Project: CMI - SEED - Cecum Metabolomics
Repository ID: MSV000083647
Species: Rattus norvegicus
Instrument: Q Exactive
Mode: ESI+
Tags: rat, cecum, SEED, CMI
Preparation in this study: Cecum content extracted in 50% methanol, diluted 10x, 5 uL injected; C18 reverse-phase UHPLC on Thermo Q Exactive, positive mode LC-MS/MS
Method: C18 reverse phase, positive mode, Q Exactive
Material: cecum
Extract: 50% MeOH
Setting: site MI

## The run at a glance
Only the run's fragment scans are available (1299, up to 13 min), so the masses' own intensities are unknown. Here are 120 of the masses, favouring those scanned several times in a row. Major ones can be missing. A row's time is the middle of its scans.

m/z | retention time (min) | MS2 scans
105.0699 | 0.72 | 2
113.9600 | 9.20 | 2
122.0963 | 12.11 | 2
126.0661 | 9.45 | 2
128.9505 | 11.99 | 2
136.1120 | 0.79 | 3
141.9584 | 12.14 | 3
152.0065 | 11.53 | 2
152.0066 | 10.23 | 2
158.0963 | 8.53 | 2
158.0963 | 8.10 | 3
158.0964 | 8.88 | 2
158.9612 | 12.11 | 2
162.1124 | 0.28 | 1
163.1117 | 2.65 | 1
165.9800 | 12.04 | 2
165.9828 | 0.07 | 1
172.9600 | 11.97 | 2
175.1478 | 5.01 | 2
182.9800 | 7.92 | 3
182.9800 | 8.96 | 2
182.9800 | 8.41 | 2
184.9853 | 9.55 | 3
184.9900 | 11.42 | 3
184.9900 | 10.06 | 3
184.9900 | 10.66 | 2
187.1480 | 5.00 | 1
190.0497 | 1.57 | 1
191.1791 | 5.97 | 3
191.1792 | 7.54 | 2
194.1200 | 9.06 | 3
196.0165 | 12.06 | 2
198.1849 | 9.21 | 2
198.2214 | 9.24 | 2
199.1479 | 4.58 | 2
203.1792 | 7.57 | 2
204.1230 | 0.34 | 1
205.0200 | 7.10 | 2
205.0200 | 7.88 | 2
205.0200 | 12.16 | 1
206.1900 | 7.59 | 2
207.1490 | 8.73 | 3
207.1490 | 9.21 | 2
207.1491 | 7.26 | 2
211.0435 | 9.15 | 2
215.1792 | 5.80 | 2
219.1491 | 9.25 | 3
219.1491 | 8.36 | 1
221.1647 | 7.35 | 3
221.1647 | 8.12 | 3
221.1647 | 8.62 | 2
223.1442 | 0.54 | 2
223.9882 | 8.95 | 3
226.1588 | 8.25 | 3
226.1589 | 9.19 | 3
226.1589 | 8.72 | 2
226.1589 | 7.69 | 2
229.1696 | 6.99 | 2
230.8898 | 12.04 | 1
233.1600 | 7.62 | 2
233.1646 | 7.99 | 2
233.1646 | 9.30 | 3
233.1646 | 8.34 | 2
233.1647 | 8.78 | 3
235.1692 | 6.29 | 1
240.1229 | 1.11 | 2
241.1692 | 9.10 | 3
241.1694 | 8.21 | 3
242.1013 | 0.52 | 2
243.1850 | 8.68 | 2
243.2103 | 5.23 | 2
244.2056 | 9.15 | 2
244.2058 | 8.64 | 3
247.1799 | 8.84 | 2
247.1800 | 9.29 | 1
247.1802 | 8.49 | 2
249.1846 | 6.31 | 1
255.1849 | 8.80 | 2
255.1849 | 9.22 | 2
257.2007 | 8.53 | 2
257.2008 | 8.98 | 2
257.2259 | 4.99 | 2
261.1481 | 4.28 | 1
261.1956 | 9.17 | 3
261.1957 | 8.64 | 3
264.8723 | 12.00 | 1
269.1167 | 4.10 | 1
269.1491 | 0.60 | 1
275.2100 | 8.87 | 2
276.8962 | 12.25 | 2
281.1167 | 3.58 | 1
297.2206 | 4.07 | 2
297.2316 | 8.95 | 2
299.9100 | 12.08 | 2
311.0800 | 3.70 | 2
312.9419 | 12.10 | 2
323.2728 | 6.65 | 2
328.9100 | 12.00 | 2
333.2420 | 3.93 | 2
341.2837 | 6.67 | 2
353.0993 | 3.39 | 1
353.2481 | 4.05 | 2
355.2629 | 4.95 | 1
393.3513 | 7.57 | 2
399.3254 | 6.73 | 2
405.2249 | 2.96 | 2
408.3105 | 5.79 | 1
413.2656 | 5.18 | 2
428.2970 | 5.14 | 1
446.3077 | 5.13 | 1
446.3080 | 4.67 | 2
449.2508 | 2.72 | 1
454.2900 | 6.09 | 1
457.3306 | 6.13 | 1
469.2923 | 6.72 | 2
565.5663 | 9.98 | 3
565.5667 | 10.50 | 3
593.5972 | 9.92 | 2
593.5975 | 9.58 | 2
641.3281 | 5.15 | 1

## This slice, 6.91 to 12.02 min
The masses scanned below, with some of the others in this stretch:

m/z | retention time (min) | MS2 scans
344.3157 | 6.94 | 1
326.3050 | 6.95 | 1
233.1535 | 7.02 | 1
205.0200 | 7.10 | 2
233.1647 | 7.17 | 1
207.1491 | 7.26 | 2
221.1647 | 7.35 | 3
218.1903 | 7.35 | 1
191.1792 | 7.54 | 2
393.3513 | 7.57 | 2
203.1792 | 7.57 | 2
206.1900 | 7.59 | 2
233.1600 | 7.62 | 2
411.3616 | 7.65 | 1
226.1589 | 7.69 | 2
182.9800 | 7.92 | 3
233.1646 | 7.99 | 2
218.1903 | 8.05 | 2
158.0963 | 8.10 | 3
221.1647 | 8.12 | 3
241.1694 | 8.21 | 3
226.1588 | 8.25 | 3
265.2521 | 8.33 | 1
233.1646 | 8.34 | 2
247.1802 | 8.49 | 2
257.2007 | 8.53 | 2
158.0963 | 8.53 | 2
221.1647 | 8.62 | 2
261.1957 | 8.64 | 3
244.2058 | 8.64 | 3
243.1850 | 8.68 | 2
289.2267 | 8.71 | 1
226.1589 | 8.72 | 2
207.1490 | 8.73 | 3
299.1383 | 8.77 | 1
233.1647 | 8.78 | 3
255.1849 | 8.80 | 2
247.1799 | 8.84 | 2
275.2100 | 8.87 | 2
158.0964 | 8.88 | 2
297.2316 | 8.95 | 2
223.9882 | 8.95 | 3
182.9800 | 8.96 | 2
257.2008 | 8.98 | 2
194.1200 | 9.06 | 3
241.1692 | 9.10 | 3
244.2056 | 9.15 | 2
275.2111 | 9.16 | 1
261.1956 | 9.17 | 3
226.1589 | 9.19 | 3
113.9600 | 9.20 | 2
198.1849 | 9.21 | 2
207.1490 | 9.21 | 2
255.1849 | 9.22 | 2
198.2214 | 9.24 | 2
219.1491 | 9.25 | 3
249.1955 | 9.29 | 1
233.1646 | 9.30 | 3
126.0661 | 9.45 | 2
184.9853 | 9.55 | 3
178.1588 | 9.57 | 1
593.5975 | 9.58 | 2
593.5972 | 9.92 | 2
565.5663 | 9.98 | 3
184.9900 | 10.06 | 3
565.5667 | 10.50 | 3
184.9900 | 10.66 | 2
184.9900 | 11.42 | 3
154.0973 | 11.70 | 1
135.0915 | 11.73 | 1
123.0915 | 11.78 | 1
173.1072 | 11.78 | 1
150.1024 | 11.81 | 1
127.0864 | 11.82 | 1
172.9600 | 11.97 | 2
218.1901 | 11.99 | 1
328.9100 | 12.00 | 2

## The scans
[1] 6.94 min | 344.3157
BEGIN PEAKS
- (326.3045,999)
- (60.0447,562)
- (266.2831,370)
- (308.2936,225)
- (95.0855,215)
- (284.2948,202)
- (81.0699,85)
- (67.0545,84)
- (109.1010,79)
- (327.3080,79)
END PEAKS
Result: [M+H]+ of Cer 20:0;O2, C20H41NO3.
Assigned peaks:
m/z 60.0447 C2H6NO+
m/z 67.0545 C5H7+
m/z 81.0699 C6H9+
m/z 95.0855 C7H11+
m/z 109.1010 C8H13+
m/z 266.2831 C18H36N+ (loss of C2H6O3)
m/z 284.2948 C18H38NO+ (loss of C2H4O2)
m/z 308.2936 C20H38NO+ (loss of 2 H2O)
m/z 326.3045 C20H40NO2+ (loss of H2O)

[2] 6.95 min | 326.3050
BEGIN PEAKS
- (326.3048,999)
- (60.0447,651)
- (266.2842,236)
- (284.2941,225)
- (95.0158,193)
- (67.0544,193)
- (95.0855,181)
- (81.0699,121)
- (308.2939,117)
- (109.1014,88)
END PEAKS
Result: Comes out with scan 1, and together they fit one molecule, C20H41NO3, as [M+H]+ there and [M+H-H2O]+ here. That would make the ion C20H40NO2+.
Assigned peaks:
m/z 60.0447 C2H6NO+
m/z 67.0544 C5H7+
m/z 81.0699 C6H9+
m/z 95.0855 C7H11+
m/z 109.1014 C8H13+
m/z 266.2842 C18H36N+ (loss of C2H4O2)
m/z 284.2941 C18H38NO+ (loss of C2H2O)
m/z 308.2939 C20H38NO+ (loss of H2O)
m/z 326.3048 C20H40NO2+ (precursor)

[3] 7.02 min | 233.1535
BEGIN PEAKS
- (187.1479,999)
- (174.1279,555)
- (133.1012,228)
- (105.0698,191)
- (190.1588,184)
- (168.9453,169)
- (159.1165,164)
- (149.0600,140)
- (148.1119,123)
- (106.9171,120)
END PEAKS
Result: Ion formula C15H21O2+; adduct and structure open.
Assigned peaks:
m/z 105.0698 C8H9+
m/z 133.1012 C10H13+
m/z 149.0600 C9H9O2+ (loss of C6H12)
m/z 159.1165 C12H15+ (loss of C3H6O2)
m/z 187.1479 C14H19+ (loss of CH2O2)
Candidates for C15H20O2 [M+H]+, with the chance of each:
O=C(O)C12CC3C4CC5CC3C(C1)C(C5)C4C2, p=0.08
O=C(O)C12CC3CC4C5CC(CC41)CC2C5C3, p=0.05
none of these, p=0.87

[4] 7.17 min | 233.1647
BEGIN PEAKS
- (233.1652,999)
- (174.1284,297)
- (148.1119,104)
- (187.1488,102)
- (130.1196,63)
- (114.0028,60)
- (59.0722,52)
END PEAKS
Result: Ion formula C14H21N2O+; adduct and structure open.
Assigned peaks:
m/z 148.1119 C10H14N+ (loss of C4H7NO)
m/z 174.1284 C12H16N+ (loss of C2H5NO)
m/z 233.1652 C14H21N2O+ (precursor)

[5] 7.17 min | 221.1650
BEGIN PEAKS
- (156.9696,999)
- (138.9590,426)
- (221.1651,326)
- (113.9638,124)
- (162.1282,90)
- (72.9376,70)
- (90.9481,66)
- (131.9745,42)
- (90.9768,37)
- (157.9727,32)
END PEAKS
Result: Reads as inorganic or metal-containing ion.

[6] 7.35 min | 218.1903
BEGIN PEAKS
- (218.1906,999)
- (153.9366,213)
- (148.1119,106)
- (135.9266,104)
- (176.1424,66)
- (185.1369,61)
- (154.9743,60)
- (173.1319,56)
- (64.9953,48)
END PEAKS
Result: Best ion formula, uncertain: C15H24N+. A better scan would help confirm this.

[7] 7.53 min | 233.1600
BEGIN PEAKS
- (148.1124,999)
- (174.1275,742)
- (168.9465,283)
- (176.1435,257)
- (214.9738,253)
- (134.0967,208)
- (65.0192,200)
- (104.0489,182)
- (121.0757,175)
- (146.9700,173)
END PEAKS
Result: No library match. No formula scored well.

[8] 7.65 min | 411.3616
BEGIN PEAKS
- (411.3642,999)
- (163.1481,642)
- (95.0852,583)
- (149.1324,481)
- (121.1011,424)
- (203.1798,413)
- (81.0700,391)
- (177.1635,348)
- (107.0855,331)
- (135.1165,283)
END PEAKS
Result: Ion formula C29H47O+; adduct and structure open.
Assigned peaks:
m/z 81.0700 C6H9+
m/z 95.0852 C7H11+
m/z 107.0855 C8H11+
m/z 121.1011 C9H13+
m/z 135.1165 C10H15+
m/z 149.1324 C11H17+
m/z 163.1481 C12H19+
m/z 177.1635 C13H21+
m/z 203.1798 C15H23+
m/z 411.3642 C29H47O+ (precursor)

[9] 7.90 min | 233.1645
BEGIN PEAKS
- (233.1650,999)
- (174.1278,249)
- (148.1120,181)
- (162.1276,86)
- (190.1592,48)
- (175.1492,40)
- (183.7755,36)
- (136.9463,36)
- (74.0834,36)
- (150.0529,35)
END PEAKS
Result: Ion formula C14H21N2O+; adduct and structure open.
Assigned peaks:
m/z 148.1120 C10H14N+ (loss of C4H7NO)
m/z 162.1276 C11H16N+ (loss of C3H5NO)
m/z 174.1278 C12H16N+ (loss of C2H5NO)
m/z 190.1592 C13H20N+ (loss of HNCO)
m/z 233.1650 C14H21N2O+ (precursor)

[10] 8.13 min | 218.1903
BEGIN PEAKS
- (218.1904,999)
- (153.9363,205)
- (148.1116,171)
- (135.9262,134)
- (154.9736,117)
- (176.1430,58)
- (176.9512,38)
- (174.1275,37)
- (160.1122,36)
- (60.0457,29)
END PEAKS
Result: Best ion formula, uncertain: C15H24N+. A better scan would help confirm this.

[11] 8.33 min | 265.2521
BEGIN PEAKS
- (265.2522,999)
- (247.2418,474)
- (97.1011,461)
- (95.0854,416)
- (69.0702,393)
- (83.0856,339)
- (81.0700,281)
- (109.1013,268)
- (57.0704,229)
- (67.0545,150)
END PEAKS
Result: Ion formula C18H33O+; adduct and structure open. Class: Fatty Acyls.
Assigned peaks:
m/z 57.0704 C4H9+
m/z 67.0545 C5H7+
m/z 69.0702 C5H9+
m/z 81.0700 C6H9+
m/z 83.0856 C6H11+
m/z 95.0854 C7H11+
m/z 97.1011 C7H13+
m/z 109.1013 C8H13+
m/z 247.2418 C18H31+ (loss of H2O)
m/z 265.2522 C18H33O+ (precursor)

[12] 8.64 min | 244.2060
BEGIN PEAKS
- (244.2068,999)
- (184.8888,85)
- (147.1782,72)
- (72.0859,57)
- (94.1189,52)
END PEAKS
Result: Ion formula C17H26N+; adduct and structure open. A better scan would help confirm this.

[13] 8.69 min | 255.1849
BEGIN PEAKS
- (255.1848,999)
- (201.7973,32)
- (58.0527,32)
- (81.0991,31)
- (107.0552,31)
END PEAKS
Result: Best ion formula, uncertain: C17H23N2+.

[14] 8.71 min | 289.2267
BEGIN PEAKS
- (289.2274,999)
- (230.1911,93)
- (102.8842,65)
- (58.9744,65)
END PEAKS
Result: Best ion formula, uncertain: C18H29N2O+.

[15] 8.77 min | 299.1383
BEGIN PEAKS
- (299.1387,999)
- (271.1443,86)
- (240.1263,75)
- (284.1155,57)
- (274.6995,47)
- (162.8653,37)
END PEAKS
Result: Ion formula C17H19N2O3+; adduct and structure open.
Assigned peaks:
m/z 240.1263 C15H16N2O+•
m/z 271.1443 C16H19N2O2+ (loss of CO)
m/z 284.1155 C16H16N2O3+•
m/z 299.1387 C17H19N2O3+ (precursor)

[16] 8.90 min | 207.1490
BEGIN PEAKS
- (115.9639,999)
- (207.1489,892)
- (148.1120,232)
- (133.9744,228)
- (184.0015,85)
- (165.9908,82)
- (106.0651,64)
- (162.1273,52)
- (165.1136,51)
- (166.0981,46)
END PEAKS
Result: Best ion formula, uncertain: C12H19N2O+. This spectrum alone may not be enough to confirm it.

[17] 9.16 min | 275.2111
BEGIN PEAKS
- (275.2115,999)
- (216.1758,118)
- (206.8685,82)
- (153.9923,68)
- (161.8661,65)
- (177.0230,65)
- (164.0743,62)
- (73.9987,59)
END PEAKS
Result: Best ion formula, uncertain: C17H27N2O+. A better scan would help confirm this.

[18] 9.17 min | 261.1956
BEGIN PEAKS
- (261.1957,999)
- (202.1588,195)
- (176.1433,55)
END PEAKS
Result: Best ion formula, uncertain: C16H25N2O+.
Assigned peaks:
m/z 176.1433 C12H18N+ (loss of C4H7NO)
m/z 202.1588 C14H20N+ (loss of C2H5NO)
m/z 261.1957 C16H25N2O+ (precursor)
Candidates for C16H24N2O [M+H]+, with the chance of each:
N-[2-(4-benzylpiperidin-1-yl)ethyl]acetamide, CC(=O)NCCN1CCC(Cc2ccccc2)CC1, p=0.10
none of these, p=0.90

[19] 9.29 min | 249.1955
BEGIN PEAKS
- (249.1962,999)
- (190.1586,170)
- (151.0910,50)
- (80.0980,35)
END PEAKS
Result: Likely formula C15H24N2O ([M+H]+, ion C15H25N2O+).
Assigned peaks:
m/z 190.1586 C13H20N+ (loss of C2H5NO)
m/z 249.1962 C15H25N2O+ (precursor)

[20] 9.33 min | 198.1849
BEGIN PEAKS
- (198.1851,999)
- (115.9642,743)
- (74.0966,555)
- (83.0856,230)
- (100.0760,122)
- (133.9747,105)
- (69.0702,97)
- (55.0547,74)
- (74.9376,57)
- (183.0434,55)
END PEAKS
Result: Likely formula C12H23NO ([M+H]+, ion C12H24NO+).
Assigned peaks:
m/z 55.0547 C4H7+
m/z 69.0702 C5H9+
m/z 74.0966 C4H12N+
m/z 83.0856 C6H11+
m/z 100.0760 C5H10NO+ (loss of C7H14)
m/z 198.1851 C12H24NO+ (precursor)
Candidates for C12H23NO [M+H]+, with the chance of each:
Azacyclotridecan-2-one, O=C1CCCCCCCCCCCN1, p=0.46
2-cyclohexyl-N,N-diethylacetamide, CCN(CC)C(=O)CC1CCCCC1, p=0.05
none of these, p=0.49

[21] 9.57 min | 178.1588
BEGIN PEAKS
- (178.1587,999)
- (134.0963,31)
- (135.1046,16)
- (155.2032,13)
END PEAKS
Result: Likely formula C12H19N ([M+H]+, ion C12H20N+).
Assigned peaks:
m/z 134.0963 C9H12N+ (loss of C3H8)
m/z 135.1046 C9H13N+•
m/z 178.1587 C12H20N+ (precursor)

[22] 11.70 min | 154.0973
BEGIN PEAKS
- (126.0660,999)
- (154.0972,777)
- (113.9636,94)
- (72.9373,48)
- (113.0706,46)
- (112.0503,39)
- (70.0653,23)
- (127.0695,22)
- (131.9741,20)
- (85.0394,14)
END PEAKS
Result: Ion formula C7H12N3O+; adduct and structure open.
Assigned peaks:
m/z 113.0706 C5H9N2O+ (loss of C2H3N)
m/z 126.0660 C5H8N3O+ (loss of C2H4)
m/z 154.0972 C7H12N3O+ (precursor)

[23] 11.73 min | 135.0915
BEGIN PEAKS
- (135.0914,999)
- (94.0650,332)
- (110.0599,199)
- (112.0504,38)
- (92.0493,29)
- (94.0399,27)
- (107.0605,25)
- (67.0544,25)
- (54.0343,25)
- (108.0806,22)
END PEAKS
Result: Ion formula C8H11N2+; adduct and structure open.
Assigned peaks:
m/z 54.0343 C3H4N+ (loss of C5H7N)
m/z 67.0544 C5H7+ (loss of C3H4N2)
m/z 92.0493 C6H6N+ (loss of C2H5N)
m/z 94.0650 C6H8N+ (loss of C2H3N)
m/z 107.0605 C6H7N2+ (loss of C2H4)
m/z 108.0806 C7H10N+ (loss of HCN)
m/z 135.0914 C8H11N2+ (precursor)

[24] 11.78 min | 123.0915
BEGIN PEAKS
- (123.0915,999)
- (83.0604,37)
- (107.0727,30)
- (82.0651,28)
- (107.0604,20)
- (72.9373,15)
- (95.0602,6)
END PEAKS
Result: Ion formula C7H11N2+; adduct and structure open.
Assigned peaks:
m/z 82.0651 C5H8N+ (loss of C2H3N)
m/z 83.0604 C4H7N2+ (loss of C3H4)
m/z 95.0602 C5H7N2+ (loss of C2H4)
m/z 107.0604 C6H7N2+ (loss of CH4)
m/z 107.0727 C7H9N+•
m/z 123.0915 C7H11N2+ (precursor)

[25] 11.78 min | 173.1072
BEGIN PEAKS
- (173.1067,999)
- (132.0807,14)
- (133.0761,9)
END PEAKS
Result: Ion formula C11H13N2+; adduct and structure open.
Assigned peaks:
m/z 132.0807 C9H10N+ (loss of C2H3N)
m/z 133.0761 C8H9N2+ (loss of C3H4)
m/z 173.1067 C11H13N2+ (precursor)

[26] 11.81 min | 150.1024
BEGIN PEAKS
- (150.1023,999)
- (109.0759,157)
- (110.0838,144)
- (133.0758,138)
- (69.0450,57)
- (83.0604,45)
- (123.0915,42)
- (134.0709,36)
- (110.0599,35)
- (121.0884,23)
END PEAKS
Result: Ion formula C8H12N3+; adduct and structure open.
Assigned peaks:
m/z 69.0450 C3H5N2+ (loss of C5H7N)
m/z 83.0604 C4H7N2+ (loss of C4H5N)
m/z 109.0759 C6H9N2+ (loss of C2H3N)
m/z 123.0915 C7H11N2+ (loss of HCN)
m/z 133.0758 C8H9N2+ (loss of NH3)
m/z 134.0709 C7H8N3+ (loss of CH4)
m/z 150.1023 C8H12N3+ (precursor)

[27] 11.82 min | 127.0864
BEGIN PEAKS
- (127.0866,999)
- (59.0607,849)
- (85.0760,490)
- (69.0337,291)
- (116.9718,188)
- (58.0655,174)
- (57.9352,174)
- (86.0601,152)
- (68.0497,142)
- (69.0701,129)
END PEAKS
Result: Likely formula C6H10N2O ([M+H]+, ion C6H11N2O+).
Assigned peaks:
m/z 58.0655 C3H8N+ (loss of C3H3NO)
m/z 59.0607 C2H7N2+ (loss of C4H4O)
m/z 68.0497 C4H6N+ (loss of C2H5NO)
m/z 69.0337 C4H5O+ (loss of C2H6N2)
m/z 69.0701 C5H9+ (loss of CH2N2O)
m/z 85.0760 C4H9N2+ (loss of C2H2O)
m/z 86.0601 C4H8NO+ (loss of C2H3N)
m/z 127.0866 C6H11N2O+ (precursor)
Candidates for C6H10N2O [M+H]+, with the chance of each:
2,4-dimethyl-4,5-dihydro-1H-pyrimidin-6-one, CC1=NC(C)CC(=O)N1, p=0.45
2-methyl-1,4,5,6-tetrahydro-1,3-diazepin-7-one, CC1=NCCCC(=O)N1, p=0.06
none of these, p=0.49

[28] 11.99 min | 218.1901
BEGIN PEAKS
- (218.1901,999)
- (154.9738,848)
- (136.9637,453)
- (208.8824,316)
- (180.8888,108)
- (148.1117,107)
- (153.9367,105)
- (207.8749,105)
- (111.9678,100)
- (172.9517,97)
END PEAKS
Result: Reads as inorganic or metal-containing ion.

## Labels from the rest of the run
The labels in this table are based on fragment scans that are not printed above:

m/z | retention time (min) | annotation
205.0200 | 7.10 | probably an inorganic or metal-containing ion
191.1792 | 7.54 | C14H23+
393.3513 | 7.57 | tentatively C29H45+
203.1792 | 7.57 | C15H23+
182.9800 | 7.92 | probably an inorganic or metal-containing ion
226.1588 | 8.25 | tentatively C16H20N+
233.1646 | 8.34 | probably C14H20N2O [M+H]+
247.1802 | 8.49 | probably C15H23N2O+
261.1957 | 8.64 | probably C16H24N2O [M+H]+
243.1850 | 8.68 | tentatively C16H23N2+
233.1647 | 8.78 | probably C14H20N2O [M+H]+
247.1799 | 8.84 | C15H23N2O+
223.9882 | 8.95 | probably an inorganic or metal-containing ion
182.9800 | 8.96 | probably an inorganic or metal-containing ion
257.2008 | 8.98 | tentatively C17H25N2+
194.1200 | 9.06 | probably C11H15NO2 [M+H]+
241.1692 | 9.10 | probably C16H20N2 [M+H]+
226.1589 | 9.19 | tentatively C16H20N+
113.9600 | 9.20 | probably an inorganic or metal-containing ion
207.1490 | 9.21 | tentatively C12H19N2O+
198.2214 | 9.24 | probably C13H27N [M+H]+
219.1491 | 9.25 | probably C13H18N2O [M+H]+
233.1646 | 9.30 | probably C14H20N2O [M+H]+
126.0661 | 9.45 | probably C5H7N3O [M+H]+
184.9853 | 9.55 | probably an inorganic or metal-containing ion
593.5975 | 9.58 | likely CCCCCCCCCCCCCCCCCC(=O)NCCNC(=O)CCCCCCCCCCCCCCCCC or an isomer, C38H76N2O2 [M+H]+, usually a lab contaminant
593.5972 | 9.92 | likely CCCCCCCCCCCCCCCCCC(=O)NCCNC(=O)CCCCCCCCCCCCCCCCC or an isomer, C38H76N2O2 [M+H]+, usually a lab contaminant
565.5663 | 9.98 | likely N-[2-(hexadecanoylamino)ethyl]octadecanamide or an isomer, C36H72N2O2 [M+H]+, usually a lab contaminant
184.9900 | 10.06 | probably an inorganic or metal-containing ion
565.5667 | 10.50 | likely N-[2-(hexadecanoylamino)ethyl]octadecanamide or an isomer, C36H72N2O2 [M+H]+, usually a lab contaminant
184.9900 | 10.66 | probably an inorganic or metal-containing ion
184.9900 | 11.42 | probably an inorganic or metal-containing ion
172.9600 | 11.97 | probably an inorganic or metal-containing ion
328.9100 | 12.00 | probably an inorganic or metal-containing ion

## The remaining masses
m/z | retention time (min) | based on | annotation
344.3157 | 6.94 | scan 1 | Cer 20:0;O2, C20H41NO3 [M+H]+
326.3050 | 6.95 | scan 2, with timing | probably [M+H-H2O]+ of the molecule that gives 344.3157 (Cer 20:0;O2)
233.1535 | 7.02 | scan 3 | C15H21O2+
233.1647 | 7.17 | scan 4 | C14H21N2O+
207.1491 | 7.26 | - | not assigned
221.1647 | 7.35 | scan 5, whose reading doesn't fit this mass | not assigned
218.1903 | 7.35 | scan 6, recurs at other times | tentatively C15H24N+ (perhaps background, or a peak's tail)
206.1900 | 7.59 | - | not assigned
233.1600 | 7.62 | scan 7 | not assigned
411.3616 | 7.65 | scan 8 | C29H47O+
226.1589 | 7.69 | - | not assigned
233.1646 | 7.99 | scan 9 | C14H21N2O+
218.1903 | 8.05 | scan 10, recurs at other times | tentatively C15H24N+ (perhaps background, or a peak's tail)
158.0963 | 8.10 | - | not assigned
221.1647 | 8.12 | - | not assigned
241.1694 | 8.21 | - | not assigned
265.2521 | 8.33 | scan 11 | C18H33O+
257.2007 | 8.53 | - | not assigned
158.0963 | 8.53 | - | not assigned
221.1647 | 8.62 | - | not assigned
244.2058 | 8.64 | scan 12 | probably C17H26N+
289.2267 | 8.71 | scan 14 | tentatively C18H29N2O+
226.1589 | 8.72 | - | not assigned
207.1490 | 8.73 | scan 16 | tentatively C12H19N2O+
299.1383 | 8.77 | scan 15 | C17H19N2O3+
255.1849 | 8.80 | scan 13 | tentatively C17H23N2+
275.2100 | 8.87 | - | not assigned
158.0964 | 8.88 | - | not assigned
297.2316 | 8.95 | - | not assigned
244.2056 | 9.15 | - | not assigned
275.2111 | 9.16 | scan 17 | tentatively C17H27N2O+
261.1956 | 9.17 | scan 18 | tentatively C16H25N2O+
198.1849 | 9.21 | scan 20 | probably C12H23NO [M+H]+
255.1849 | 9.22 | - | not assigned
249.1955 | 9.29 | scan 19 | probably C15H24N2O [M+H]+
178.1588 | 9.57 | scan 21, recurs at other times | probably C12H19N [M+H]+ (perhaps background, or a peak's tail)
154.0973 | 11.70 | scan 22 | C7H12N3O+
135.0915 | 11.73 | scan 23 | C8H11N2+
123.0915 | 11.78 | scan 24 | C7H11N2+
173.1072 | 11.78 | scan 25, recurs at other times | C11H13N2+ (perhaps background, or a peak's tail)
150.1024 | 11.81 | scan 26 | C8H12N3+
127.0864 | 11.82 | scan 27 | probably C6H10N2O [M+H]+
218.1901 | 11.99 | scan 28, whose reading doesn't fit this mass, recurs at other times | not assigned (perhaps background, or a peak's tail)

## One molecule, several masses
- At 6.94 min, 2 masses probably come from one molecule, Cer 20:0;O2 (C20H41NO3): 344.3157 [M+H]+ and 326.3050 [M+H-H2O]+.